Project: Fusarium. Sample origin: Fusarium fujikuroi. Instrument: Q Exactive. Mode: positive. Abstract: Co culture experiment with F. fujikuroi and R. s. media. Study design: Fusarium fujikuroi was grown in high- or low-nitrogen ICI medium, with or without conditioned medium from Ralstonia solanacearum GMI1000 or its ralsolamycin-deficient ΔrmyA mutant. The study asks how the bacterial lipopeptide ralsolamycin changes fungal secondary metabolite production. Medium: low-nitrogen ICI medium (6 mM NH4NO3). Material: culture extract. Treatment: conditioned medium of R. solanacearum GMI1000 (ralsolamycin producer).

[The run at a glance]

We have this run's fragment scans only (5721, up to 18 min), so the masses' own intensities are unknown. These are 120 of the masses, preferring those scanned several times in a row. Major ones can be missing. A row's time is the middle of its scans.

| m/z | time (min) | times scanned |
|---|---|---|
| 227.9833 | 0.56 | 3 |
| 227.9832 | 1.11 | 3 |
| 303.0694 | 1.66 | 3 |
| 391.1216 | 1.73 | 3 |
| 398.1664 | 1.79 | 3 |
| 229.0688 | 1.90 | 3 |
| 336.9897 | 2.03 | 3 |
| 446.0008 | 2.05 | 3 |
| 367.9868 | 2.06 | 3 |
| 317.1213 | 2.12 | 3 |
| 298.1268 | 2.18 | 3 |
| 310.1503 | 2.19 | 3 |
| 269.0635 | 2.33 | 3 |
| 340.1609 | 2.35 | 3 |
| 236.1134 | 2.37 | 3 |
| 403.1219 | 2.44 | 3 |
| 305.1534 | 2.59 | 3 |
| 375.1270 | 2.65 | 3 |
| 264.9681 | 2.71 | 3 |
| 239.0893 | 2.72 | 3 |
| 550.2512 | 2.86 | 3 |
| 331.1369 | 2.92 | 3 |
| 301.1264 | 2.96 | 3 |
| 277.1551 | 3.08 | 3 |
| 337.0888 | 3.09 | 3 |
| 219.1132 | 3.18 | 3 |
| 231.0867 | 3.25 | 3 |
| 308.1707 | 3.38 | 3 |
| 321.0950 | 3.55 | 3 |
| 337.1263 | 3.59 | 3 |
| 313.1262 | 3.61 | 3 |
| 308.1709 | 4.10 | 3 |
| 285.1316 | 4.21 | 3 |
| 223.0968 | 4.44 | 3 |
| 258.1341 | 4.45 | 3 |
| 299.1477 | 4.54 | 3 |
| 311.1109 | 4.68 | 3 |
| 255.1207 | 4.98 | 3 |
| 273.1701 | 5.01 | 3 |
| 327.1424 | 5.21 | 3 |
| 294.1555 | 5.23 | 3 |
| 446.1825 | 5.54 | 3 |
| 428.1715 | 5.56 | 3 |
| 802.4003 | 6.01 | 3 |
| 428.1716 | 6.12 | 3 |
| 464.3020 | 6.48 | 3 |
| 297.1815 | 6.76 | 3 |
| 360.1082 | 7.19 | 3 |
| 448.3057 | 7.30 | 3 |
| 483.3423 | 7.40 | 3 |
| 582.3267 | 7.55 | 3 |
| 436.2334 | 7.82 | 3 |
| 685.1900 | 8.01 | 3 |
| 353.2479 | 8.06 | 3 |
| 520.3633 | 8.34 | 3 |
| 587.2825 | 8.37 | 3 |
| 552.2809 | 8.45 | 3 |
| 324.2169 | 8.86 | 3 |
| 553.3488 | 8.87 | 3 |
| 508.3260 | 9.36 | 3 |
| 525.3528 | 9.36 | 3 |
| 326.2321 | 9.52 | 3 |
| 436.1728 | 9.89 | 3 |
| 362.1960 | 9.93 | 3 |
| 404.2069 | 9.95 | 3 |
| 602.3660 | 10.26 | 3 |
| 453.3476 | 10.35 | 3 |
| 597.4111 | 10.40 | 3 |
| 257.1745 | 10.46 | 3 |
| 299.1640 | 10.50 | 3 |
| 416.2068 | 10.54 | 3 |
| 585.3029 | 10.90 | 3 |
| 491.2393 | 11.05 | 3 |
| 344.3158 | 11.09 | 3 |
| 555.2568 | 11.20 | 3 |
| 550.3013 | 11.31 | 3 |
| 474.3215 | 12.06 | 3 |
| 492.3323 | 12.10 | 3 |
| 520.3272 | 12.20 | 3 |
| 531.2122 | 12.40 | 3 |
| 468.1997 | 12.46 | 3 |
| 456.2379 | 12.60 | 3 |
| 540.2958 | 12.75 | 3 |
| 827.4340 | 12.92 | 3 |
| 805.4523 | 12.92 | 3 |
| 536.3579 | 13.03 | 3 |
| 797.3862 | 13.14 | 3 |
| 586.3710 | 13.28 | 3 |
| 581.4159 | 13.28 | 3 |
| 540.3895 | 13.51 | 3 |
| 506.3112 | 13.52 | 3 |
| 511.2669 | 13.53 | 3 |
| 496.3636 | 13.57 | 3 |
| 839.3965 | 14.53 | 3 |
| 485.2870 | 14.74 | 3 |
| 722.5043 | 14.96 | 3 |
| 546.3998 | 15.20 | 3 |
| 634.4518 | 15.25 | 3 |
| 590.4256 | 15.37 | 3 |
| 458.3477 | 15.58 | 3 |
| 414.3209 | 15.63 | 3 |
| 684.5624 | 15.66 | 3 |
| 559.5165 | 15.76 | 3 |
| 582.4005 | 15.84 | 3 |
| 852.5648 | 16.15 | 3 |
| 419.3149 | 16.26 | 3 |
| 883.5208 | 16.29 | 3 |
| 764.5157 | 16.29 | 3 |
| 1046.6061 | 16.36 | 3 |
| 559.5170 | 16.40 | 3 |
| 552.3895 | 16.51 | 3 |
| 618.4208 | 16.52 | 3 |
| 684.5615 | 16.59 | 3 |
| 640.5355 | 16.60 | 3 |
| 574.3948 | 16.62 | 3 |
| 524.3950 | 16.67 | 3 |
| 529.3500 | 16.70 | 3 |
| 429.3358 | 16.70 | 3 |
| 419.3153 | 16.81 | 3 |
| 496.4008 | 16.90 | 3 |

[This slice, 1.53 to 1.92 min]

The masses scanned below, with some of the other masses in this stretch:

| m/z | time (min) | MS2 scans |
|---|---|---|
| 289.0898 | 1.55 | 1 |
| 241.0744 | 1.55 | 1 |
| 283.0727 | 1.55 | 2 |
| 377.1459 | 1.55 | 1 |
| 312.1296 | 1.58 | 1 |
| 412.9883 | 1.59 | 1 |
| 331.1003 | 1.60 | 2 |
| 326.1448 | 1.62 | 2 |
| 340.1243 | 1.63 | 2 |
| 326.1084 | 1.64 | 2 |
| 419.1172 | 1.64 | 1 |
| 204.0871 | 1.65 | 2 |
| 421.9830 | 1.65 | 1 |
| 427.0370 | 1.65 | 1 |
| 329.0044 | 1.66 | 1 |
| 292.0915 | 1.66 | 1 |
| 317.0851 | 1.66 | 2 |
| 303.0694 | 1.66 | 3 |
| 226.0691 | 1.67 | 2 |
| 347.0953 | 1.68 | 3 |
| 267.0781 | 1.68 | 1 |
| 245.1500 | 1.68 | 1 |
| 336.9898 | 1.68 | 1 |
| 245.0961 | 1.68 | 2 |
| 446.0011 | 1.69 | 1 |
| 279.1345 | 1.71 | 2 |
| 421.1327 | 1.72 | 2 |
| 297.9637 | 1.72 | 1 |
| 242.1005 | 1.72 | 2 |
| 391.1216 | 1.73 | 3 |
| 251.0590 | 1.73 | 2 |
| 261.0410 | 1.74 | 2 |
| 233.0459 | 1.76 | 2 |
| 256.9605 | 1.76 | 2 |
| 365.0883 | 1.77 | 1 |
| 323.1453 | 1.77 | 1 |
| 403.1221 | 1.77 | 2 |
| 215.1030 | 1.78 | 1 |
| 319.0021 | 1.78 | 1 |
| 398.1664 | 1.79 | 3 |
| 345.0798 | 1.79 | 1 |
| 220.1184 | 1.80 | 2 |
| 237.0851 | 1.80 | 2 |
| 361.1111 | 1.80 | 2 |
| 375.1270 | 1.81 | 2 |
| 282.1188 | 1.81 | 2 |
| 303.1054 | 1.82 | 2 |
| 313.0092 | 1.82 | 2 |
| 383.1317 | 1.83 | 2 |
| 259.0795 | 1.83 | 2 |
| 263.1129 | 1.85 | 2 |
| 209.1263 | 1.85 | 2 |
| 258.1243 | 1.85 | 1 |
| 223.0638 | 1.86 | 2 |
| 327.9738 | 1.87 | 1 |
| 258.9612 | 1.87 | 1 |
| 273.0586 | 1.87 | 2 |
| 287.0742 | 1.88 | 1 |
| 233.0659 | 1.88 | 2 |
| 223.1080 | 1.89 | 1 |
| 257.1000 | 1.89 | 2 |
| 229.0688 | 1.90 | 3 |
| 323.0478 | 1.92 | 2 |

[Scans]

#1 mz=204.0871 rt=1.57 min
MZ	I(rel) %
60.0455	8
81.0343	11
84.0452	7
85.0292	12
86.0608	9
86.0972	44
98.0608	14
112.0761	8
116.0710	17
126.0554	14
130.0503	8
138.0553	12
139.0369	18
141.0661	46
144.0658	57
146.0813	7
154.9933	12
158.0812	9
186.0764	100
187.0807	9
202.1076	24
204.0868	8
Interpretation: Composition C8H14NO5+; not identified further. (p = 1.00).
Fragment ions:
60.0455: C2H6NO+ (loss of C6H8O4)
81.0343: C5H5O+ (loss of C3H9NO4)
84.0452: C4H6NO+ (loss of C4H8O4)
85.0292: C4H5O2+ (loss of C4H9NO3)
86.0608: C4H8NO+ (loss of C4H6O4)
86.0972: C5H12N+ (loss of C3H2O5)
98.0608: C5H8NO+ (loss of C3H6O4)
112.0761: C6H10NO+ (loss of C2H4O4)
116.0710: C5H10NO2+ (loss of C3H4O3)
126.0554: C6H8NO2+ (loss of C2H6O3)
130.0503: C5H8NO3+ (loss of C3H6O2)
138.0553: C7H8NO2+
144.0658: C6H10NO3+ (loss of C2H4O2)
146.0813: C6H12NO3+ (loss of C2H2O2)
158.0812: C7H12NO3+ (loss of CH2O2)
186.0764: C8H12NO4+ (loss of H2O)
204.0868: C8H14NO5+ precursor

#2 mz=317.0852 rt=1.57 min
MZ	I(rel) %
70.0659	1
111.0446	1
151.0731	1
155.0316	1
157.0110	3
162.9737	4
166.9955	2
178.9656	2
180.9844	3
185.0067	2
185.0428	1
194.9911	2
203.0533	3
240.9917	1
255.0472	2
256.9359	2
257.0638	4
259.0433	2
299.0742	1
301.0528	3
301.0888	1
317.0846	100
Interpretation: Precursor loses C5H8O4 to 185.0428. Small ions: 111.0446 C6H7O2+, 70.0659 C4H8N+. Commonly read as 70.0659 (proline immonium), though other structures fit.

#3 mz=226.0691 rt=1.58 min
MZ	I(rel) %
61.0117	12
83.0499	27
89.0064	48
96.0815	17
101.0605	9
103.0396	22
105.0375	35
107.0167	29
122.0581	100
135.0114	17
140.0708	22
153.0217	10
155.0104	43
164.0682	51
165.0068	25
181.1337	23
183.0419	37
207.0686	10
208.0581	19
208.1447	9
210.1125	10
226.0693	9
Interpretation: Composition C8H13NNaO5+; not identified further. Another ion of the same compound would help confirm this. (p = 0.96).
Fragment ions:
83.0499: C5H7O+ (loss of C3H6NNaO4)
96.0815: C6H10N+ (loss of C2H3NaO5)
101.0605: C5H9O2+ (loss of C3H4NNaO3)
103.0396: C4H7O3+ (loss of C4H6NNaO2)
122.0581: C5H9NNaO+ (loss of C3H4O4)
140.0708: C7H10NO2+ (loss of CH3NaO3)
164.0682: C7H11NNaO2+ (loss of CH2O3)
208.0581: C8H11NNaO4+ (loss of H2O)
226.0693: C8H13NNaO5+ precursor

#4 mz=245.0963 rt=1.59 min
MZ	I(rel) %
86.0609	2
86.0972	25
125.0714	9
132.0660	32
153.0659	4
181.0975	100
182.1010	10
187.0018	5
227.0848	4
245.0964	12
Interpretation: Ion C10H17N2O3S+, likely [M+H]+ of C10H16N2O3S; structure open. (p = 0.98). Likely class: Carboxylic acids and derivatives.
Fragment ions:
86.0972: C5H12N+ (loss of C5H5NO3S)
125.0714: C6H9N2O+ (loss of C4H8O2S)
132.0660: C5H10NO3+ (loss of C5H7NS)
153.0659: C7H9N2O2+ (loss of C3H8OS)
181.0975: C9H13N2O2+ (loss of CH4OS)
227.0848: C10H15N2O2S+ (loss of H2O)
245.0964: C10H17N2O3S+ precursor
Structure candidates for C10H16N2O3S [M+H]+, most likely first:
50% Cyclo(L-Pro-OMet), C[S+]([O-])CCC1NC(=O)C2CCCN2C1=O
50% none of these

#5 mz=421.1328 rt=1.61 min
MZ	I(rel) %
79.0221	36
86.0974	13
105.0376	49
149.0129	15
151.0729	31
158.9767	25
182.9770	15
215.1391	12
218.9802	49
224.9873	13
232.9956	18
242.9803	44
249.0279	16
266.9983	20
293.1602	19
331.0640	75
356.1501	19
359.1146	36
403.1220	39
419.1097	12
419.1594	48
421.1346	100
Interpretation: Small ions: 86.0974 C5H12N+. Commonly read as 86.0974 (leucine or isoleucine immonium), though other structures fit.

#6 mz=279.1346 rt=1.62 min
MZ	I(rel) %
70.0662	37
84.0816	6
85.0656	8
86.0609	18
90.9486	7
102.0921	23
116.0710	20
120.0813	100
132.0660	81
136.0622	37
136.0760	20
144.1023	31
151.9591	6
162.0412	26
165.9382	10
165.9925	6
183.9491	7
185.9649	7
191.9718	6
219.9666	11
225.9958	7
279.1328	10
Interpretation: [M+H]+ of C14H18N2O4; a weak lead is NC(Cc1ccccc1)C(=O)N1CC(O)CC1C(=O)O or something close to it. (p = 0.53). Likely class: Carboxylic acids and derivatives.
Fragment ions:
70.0662: C4H8N+
84.0816: C5H10N+ (loss of C9H9NO4)
85.0656: C5H9O+ (loss of C9H10N2O3)
86.0609: C4H8NO+ (loss of C10H11NO3)
102.0921: C5H12NO+ (loss of C9H7NO3)
116.0710: C5H10NO2+ (loss of C9H9NO2)
120.0813: C8H10N+ (loss of C6H9NO4)
132.0660: C5H10NO3+ (loss of C9H9NO)
136.0760: C8H10NO+ (loss of C6H9NO3)
144.1023: C7H14NO2+ (loss of C7H5NO2)
279.1328: C14H19N2O4+ precursor

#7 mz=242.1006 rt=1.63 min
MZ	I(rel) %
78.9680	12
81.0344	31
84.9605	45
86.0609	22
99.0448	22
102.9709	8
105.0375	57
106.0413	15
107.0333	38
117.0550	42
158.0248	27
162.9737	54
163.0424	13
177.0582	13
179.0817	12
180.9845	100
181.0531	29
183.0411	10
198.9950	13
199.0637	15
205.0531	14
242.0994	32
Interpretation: Small ions: 117.0550 C5H9O3+, 99.0448 C5H7O2+, 86.0609 C4H8NO+.

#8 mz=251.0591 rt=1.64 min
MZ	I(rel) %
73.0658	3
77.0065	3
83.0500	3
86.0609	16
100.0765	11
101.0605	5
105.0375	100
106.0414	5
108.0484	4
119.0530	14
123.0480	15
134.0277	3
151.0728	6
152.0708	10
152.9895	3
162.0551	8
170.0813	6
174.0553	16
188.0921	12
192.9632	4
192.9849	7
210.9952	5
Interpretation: Ranked ion formulas (unconfirmed): C10H11N4O2S+ 0.70. Top candidate: [M+H]+ of C10H10N4O2S. Under C10H11N4O2S+: assigned ions: 162.0551 C9H8NO2+, 152.0708 C8H10NO2+, 86.0609 C4H8NO+.

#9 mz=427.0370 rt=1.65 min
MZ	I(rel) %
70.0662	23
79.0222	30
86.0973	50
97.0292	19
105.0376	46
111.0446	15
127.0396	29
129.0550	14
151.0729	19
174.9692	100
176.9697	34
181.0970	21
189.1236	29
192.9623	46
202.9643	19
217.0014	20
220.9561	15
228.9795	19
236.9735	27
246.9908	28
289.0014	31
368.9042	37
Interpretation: Small ions: 129.0550 C6H9O3+, 127.0396 C6H7O3+, 111.0446 C6H7O2+, 97.0292 C5H5O2+, 86.0973 C5H12N+. Commonly read as 86.0973 (leucine or isoleucine immonium), though other structures fit.

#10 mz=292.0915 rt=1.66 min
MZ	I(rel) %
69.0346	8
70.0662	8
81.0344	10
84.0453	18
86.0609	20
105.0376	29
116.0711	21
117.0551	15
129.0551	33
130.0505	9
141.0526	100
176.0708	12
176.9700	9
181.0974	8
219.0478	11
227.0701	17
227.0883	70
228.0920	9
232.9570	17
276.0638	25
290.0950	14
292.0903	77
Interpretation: Small ions: 130.0505 C5H8NO3+, 129.0551 C6H9O3+, 117.0551 C5H9O3+, 116.0711 C5H10NO2+, 86.0609 C4H8NO+, 84.0453 C4H6NO+, 81.0344 C5H5O+. Commonly read as 84.0453 (glutamate or glutamine fragment), though other structures fit.

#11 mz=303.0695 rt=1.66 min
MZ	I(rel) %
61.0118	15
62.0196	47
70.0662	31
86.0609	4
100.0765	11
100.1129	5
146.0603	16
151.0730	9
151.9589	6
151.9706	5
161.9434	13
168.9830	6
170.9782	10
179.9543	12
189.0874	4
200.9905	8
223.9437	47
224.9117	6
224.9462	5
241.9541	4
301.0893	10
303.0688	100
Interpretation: Small ions: 100.1129 C6H14N+, 100.0765 C5H10NO+, 86.0609 C4H8NO+.

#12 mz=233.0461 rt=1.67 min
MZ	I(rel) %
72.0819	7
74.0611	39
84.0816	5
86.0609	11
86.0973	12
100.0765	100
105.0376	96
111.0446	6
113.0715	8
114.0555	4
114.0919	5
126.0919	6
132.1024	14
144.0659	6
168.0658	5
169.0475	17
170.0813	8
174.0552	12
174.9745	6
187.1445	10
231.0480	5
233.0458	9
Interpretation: Small ions: 113.0715 C5H9N2O+, 111.0446 C6H7O2+, 100.0765 C5H10NO+, 86.0609 C4H8NO+.

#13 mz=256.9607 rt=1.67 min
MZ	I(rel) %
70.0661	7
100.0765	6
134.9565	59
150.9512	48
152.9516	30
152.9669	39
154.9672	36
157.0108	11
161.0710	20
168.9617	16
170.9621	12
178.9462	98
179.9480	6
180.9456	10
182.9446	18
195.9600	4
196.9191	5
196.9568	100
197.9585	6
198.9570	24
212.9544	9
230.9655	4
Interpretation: Reads as inorganic or metal-containing ion. (p = 0.80)

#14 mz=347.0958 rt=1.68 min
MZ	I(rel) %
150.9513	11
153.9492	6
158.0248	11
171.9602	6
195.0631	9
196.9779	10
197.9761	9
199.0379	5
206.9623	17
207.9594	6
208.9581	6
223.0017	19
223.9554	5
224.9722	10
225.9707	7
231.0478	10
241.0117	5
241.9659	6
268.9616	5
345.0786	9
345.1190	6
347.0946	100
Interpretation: Ion formula probably C12H20NaO10+. A better scan would help confirm this.

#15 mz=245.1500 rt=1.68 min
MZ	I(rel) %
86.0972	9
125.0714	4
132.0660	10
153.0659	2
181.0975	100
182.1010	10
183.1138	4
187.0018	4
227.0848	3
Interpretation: Ion C11H21N2O4+, likely [M+H]+ of C11H20N2O4; structure open. (p = 0.97). Likely class: Carboxylic acids and derivatives.
Fragment ions:
86.0972: C5H12N+ (loss of C6H9NO4)
132.0660: C5H10NO3+ (loss of C6H11NO)
181.0975: C9H13N2O2+
183.1138: C9H15N2O2+ (loss of C2H6O2)
Structure candidates for C11H20N2O4 [M+H]+, most likely first:
10% CC(C)CC(N)C(=O)N1CC(O)CC1C(=O)O
7% isoleucyl-hydroxyproline, CCC(C)C(N)C(=O)N1CC(O)CC1C(=O)O
83% none of these

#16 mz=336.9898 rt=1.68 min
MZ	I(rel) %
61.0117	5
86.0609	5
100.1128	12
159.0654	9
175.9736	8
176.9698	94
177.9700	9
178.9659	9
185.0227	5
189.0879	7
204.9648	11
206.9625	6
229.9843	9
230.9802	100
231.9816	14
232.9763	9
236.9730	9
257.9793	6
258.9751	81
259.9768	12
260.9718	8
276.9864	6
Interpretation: Reads as inorganic or metal-containing ion. (p = 0.80)

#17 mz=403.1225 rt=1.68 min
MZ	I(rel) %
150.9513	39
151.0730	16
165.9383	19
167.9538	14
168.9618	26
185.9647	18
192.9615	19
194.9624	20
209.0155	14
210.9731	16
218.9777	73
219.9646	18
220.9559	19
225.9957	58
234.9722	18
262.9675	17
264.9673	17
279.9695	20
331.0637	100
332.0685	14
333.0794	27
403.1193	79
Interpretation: Reads as iron adduct ion (FeC15H29N3O4S+). (p = 0.74)

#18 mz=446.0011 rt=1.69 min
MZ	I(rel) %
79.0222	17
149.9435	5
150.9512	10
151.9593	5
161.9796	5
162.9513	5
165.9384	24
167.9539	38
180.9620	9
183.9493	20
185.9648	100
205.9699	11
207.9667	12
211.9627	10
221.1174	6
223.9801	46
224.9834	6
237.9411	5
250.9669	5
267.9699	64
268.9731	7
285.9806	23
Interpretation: Reads as inorganic or metal-containing ion. (p = 0.80)

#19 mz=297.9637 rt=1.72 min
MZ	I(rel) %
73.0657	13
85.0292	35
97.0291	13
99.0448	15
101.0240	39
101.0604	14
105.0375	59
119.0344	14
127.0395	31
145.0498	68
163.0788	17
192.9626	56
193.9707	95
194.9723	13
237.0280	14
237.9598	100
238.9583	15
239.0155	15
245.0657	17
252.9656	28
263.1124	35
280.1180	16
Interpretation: Small ions: 97.0291 C5H5O2+, 85.0292 C4H5O2+, 73.0657 C4H9O+.

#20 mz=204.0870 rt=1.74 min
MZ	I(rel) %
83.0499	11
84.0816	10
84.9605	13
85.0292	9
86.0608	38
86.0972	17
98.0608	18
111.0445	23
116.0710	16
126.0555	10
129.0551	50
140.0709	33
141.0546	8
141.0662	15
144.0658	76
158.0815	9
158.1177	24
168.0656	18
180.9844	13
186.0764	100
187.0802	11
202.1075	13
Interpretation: Composition C8H14NO5+; not identified further. (p = 1.00).
Fragment ions:
83.0499: C5H7O+ (loss of C3H7NO4)
84.0816: C5H10N+ (loss of C3H4O5)
85.0292: C4H5O2+ (loss of C4H9NO3)
86.0608: C4H8NO+ (loss of C4H6O4)
86.0972: C5H12N+ (loss of C3H2O5)
98.0608: C5H8NO+ (loss of C3H6O4)
111.0445: C6H7O2+ (loss of C2H7NO3)
116.0710: C5H10NO2+ (loss of C3H4O3)
126.0555: C6H8NO2+ (loss of C2H6O3)
129.0551: C6H9O3+ (loss of C2H5NO2)
140.0709: C7H10NO2+ (loss of CH2O2 + H2O)
141.0546: C7H9O3+ (loss of CH5NO2)
144.0658: C6H10NO3+ (loss of C2H4O2)
158.0815: C7H12NO3+ (loss of CH2O2)
168.0656: C8H10NO3+ (loss of 2 H2O)
186.0764: C8H12NO4+ (loss of H2O)

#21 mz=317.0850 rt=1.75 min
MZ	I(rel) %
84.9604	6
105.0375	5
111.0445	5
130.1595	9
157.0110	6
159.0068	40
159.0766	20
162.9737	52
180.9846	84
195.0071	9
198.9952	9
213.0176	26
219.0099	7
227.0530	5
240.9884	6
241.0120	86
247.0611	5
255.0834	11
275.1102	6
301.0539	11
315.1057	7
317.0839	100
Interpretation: Small ions: 159.0766 C6H11N2O3+, 111.0445 C6H7O2+.

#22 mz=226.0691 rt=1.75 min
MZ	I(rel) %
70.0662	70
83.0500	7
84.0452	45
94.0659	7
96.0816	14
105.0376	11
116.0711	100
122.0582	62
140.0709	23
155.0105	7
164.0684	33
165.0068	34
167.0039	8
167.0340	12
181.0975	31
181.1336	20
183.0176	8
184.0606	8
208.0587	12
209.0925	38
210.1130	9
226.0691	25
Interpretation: Composition C8H13NNaO5+; not identified further. Another ion of the same compound would help confirm this. (p = 0.96).
Fragment ions:
70.0662: C4H8N+ (loss of C4H5NaO5)
83.0500: C5H7O+ (loss of C3H6NNaO4)
84.0452: C4H6NO+ (loss of C4H7NaO4)
94.0659: C6H8N+ (loss of C2H5NaO5)
96.0816: C6H10N+ (loss of C2H3NaO5)
116.0711: C5H10NO2+ (loss of C3H3NaO3)
122.0582: C5H9NNaO+ (loss of C3H4O4)
140.0709: C7H10NO2+ (loss of CH3NaO3)
164.0684: C7H11NNaO2+ (loss of CH2O3)
167.0340: C8H7O4+
184.0606: C8H10NO4+
208.0587: C8H11NNaO4+ (loss of H2O)
226.0691: C8H13NNaO5+ precursor

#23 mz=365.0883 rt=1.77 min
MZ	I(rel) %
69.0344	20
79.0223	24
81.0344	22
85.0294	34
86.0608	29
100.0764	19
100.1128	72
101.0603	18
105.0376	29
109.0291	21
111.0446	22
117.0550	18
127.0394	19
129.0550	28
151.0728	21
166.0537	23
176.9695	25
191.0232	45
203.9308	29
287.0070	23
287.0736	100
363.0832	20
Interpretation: Small ions: 129.0550 C6H9O3+, 127.0394 C6H7O3+, 117.0550 C5H9O3+, 111.0446 C6H7O2+, 109.0291 C6H5O2+, 101.0603 C5H9O2+, 100.1128 C6H14N+, 100.0764 C5H10NO+, 86.0608 C4H8NO+, 85.0294 C4H5O2+, 81.0344 C5H5O+, 69.0344 C4H5O+.

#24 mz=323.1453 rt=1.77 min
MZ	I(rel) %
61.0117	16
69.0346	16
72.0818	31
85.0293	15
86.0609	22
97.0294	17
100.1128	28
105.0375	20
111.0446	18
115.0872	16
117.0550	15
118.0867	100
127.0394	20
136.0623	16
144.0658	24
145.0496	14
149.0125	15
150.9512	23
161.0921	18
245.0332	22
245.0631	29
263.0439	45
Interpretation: Precursor loses C6H10O5 to 161.0921. Small ions: 161.0921 C6H13N2O3+, 144.0658 C6H10NO3+, 127.0394 C6H7O3+, 118.0867 C5H12NO2+, 117.0550 C5H9O3+, 115.0872 C5H11N2O+, 111.0446 C6H7O2+, 100.1128 C6H14N+, 97.0294 C5H5O2+, 86.0609 C4H8NO+, 85.0293 C4H5O2+, 72.0818 C4H10N+.

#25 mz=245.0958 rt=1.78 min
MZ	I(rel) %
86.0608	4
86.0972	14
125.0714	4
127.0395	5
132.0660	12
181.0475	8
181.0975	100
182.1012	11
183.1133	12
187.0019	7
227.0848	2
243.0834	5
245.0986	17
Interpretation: Ion C10H17N2O3S+, likely [M+H]+ of C10H16N2O3S; structure open. (p = 0.95). Likely class: Carboxylic acids and derivatives.
Fragment ions:
86.0972: C5H12N+ (loss of C5H5NO3S)
125.0714: C6H9N2O+ (loss of C4H8O2S)
127.0395: C6H7O3+ (loss of C4H10N2S)
132.0660: C5H10NO3+ (loss of C5H7NS)
181.0975: C9H13N2O2+ (loss of CH4OS)
183.1133: C9H15N2O2+ (loss of CH2OS)
245.0986: C10H17N2O3S+ precursor
Structure candidates for C10H16N2O3S [M+H]+, most likely first:
50% Cyclo(L-Pro-OMet), C[S+]([O-])CCC1NC(=O)C2CCCN2C1=O
50% none of these

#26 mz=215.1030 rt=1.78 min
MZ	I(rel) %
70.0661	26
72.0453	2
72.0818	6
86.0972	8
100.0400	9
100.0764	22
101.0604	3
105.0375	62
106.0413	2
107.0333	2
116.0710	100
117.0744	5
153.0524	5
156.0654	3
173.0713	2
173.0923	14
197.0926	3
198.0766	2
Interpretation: Ion C9H15N2O4+, likely [M+H]+ of C9H14N2O4; structure open. (p = 0.99). Likely class: Carboxylic acids and derivatives.
Fragment ions:
70.0661: C4H8N+ (loss of C5H7NO4)
72.0818: C4H10N+ (loss of C5H5NO4)
86.0972: C5H12N+ (loss of C4H3NO4)
100.0400: C4H6NO2+ (loss of C5H9NO2)
100.0764: C5H10NO+ (loss of C4H5NO3)
116.0710: C5H10NO2+ (loss of C4H5NO2)
173.0923: C7H13N2O3+ (loss of C2H2O)
Structure candidates for C9H14N2O4 [M+H]+, most likely first:
50% 1-(2-acetamidoacetyl)pyrrolidine-2-carboxylic acid, CC(=O)NCC(=O)N1CCCC1C(=O)O
50% none of these

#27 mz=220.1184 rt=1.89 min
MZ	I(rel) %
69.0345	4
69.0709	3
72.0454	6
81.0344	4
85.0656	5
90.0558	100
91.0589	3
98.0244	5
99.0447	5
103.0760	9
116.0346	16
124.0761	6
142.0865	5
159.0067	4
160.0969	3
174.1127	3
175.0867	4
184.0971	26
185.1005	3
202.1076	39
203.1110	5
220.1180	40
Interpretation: [M+H]+, C9H17NO5, CC(C)(CO)C(O)C(=O)NCCC(=O)O, pantothenic acid [level 2]. Class: Organic oxygen compounds / Organooxygen compounds.
Fragment ions:
69.0709: C5H9+ (loss of C4H9NO5)
72.0454: C3H6NO+ (loss of C6H12O4)
85.0656: C5H9O+ (loss of C4H9NO4)
90.0558: C3H8NO2+ (loss of C6H10O3)
98.0244: C4H4NO2+
103.0760: C5H11O2+ (loss of C4H7NO3)
116.0346: C4H6NO3+ (loss of C5H12O2)
124.0761: C7H10NO+
142.0865: C7H12NO2+ (loss of C2H6O3)
160.0969: C7H14NO3+ (loss of C2H4O2)
174.1127: C8H16NO3+ (loss of CH2O2)
184.0971: C9H14NO3+ (loss of 2 H2O)
202.1076: C9H16NO4+ (loss of H2O)
220.1180: C9H18NO5+ precursor

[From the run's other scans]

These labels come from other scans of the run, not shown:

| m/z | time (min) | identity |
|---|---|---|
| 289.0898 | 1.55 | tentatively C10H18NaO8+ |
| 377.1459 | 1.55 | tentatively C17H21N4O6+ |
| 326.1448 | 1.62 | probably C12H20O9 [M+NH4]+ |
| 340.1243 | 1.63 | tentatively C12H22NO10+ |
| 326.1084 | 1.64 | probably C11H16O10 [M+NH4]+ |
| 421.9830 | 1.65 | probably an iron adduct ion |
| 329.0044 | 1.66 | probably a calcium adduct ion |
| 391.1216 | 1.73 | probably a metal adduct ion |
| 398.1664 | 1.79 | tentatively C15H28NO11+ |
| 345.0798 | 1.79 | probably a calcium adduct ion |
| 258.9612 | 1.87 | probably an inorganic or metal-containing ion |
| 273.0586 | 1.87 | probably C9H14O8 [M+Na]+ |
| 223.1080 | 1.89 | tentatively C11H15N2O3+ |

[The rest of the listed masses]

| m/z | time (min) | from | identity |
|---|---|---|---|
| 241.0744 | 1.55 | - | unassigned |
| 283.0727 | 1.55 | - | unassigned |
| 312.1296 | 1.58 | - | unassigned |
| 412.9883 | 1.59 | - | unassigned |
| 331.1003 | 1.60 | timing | probably [M+Na]+ of the molecule that gives 326.1448 (C12H20O9) |
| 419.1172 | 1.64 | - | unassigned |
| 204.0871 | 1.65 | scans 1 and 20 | C8H14NO5+ |
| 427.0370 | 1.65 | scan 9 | unassigned |
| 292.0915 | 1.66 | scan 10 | unassigned |
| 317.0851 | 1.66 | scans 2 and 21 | unassigned |
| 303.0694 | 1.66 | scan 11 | unassigned |
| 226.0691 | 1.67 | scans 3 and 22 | probably C8H13NNaO5+ |
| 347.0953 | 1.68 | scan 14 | tentatively C12H20NaO10+ |
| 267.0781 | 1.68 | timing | probably [M+Na]+ of the molecule that gives 245.0961 (C10H16N2O3S) |
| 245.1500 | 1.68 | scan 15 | probably C11H20N2O4 [M+H]+ |
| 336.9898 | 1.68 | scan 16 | probably an inorganic or metal-containing ion |
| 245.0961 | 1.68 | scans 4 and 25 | probably C10H16N2O3S [M+H]+ |
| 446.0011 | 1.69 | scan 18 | probably an inorganic or metal-containing ion |
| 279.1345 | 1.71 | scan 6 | tentatively NC(Cc1ccccc1)C(=O)N1CC(O)CC1C(=O)O or an isomer, C14H18N2O4 [M+H]+ |
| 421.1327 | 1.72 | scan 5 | unassigned |
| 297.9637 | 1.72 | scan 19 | unassigned |
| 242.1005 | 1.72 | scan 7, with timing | probably [M+Na]+ of the molecule that gives 220.1184 (putatively pantothenic acid) |
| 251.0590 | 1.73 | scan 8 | unassigned |
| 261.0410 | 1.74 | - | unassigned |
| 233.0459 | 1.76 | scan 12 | unassigned |
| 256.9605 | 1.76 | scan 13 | probably an inorganic or metal-containing ion |
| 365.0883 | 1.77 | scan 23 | unassigned |
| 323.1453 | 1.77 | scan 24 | unassigned |
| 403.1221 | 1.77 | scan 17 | probably an iron adduct ion |
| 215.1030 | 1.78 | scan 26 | probably C9H14N2O4 [M+H]+ |
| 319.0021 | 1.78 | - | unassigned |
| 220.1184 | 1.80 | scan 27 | putatively pantothenic acid, C9H17NO5 [M+H]+ |
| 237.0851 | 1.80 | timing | probably [M+Na]+ of the molecule that gives 215.1030 (C9H14N2O4) |
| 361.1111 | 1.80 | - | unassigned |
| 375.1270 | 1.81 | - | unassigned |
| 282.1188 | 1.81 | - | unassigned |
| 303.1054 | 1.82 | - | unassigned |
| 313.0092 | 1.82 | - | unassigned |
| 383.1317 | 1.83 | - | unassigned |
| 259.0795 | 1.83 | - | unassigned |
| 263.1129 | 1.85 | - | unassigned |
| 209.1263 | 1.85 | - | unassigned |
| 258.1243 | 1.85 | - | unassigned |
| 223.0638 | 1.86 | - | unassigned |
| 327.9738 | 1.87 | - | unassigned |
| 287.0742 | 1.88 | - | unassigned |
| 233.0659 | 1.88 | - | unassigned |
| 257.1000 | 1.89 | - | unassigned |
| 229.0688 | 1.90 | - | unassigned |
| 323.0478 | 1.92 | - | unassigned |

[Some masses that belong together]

- At 1.62 min, 2 masses probably come from one molecule, C12H20O9: 326.1448 [M+NH4]+ and 331.1003 [M+Na]+.
- At 1.68 min, 2 masses probably come from one molecule, C10H16N2O3S: 245.0961 [M+H]+ and 267.0781 [M+Na]+.
- At 1.78 min, 2 masses probably come from one molecule, C9H14N2O4: 215.1030 [M+H]+ and 237.0851 [M+Na]+.
- At 1.80 min, 2 masses probably come from one molecule, putatively pantothenic acid (C9H17NO5): 220.1184 [M+H]+ and 242.1005 [M+Na]+.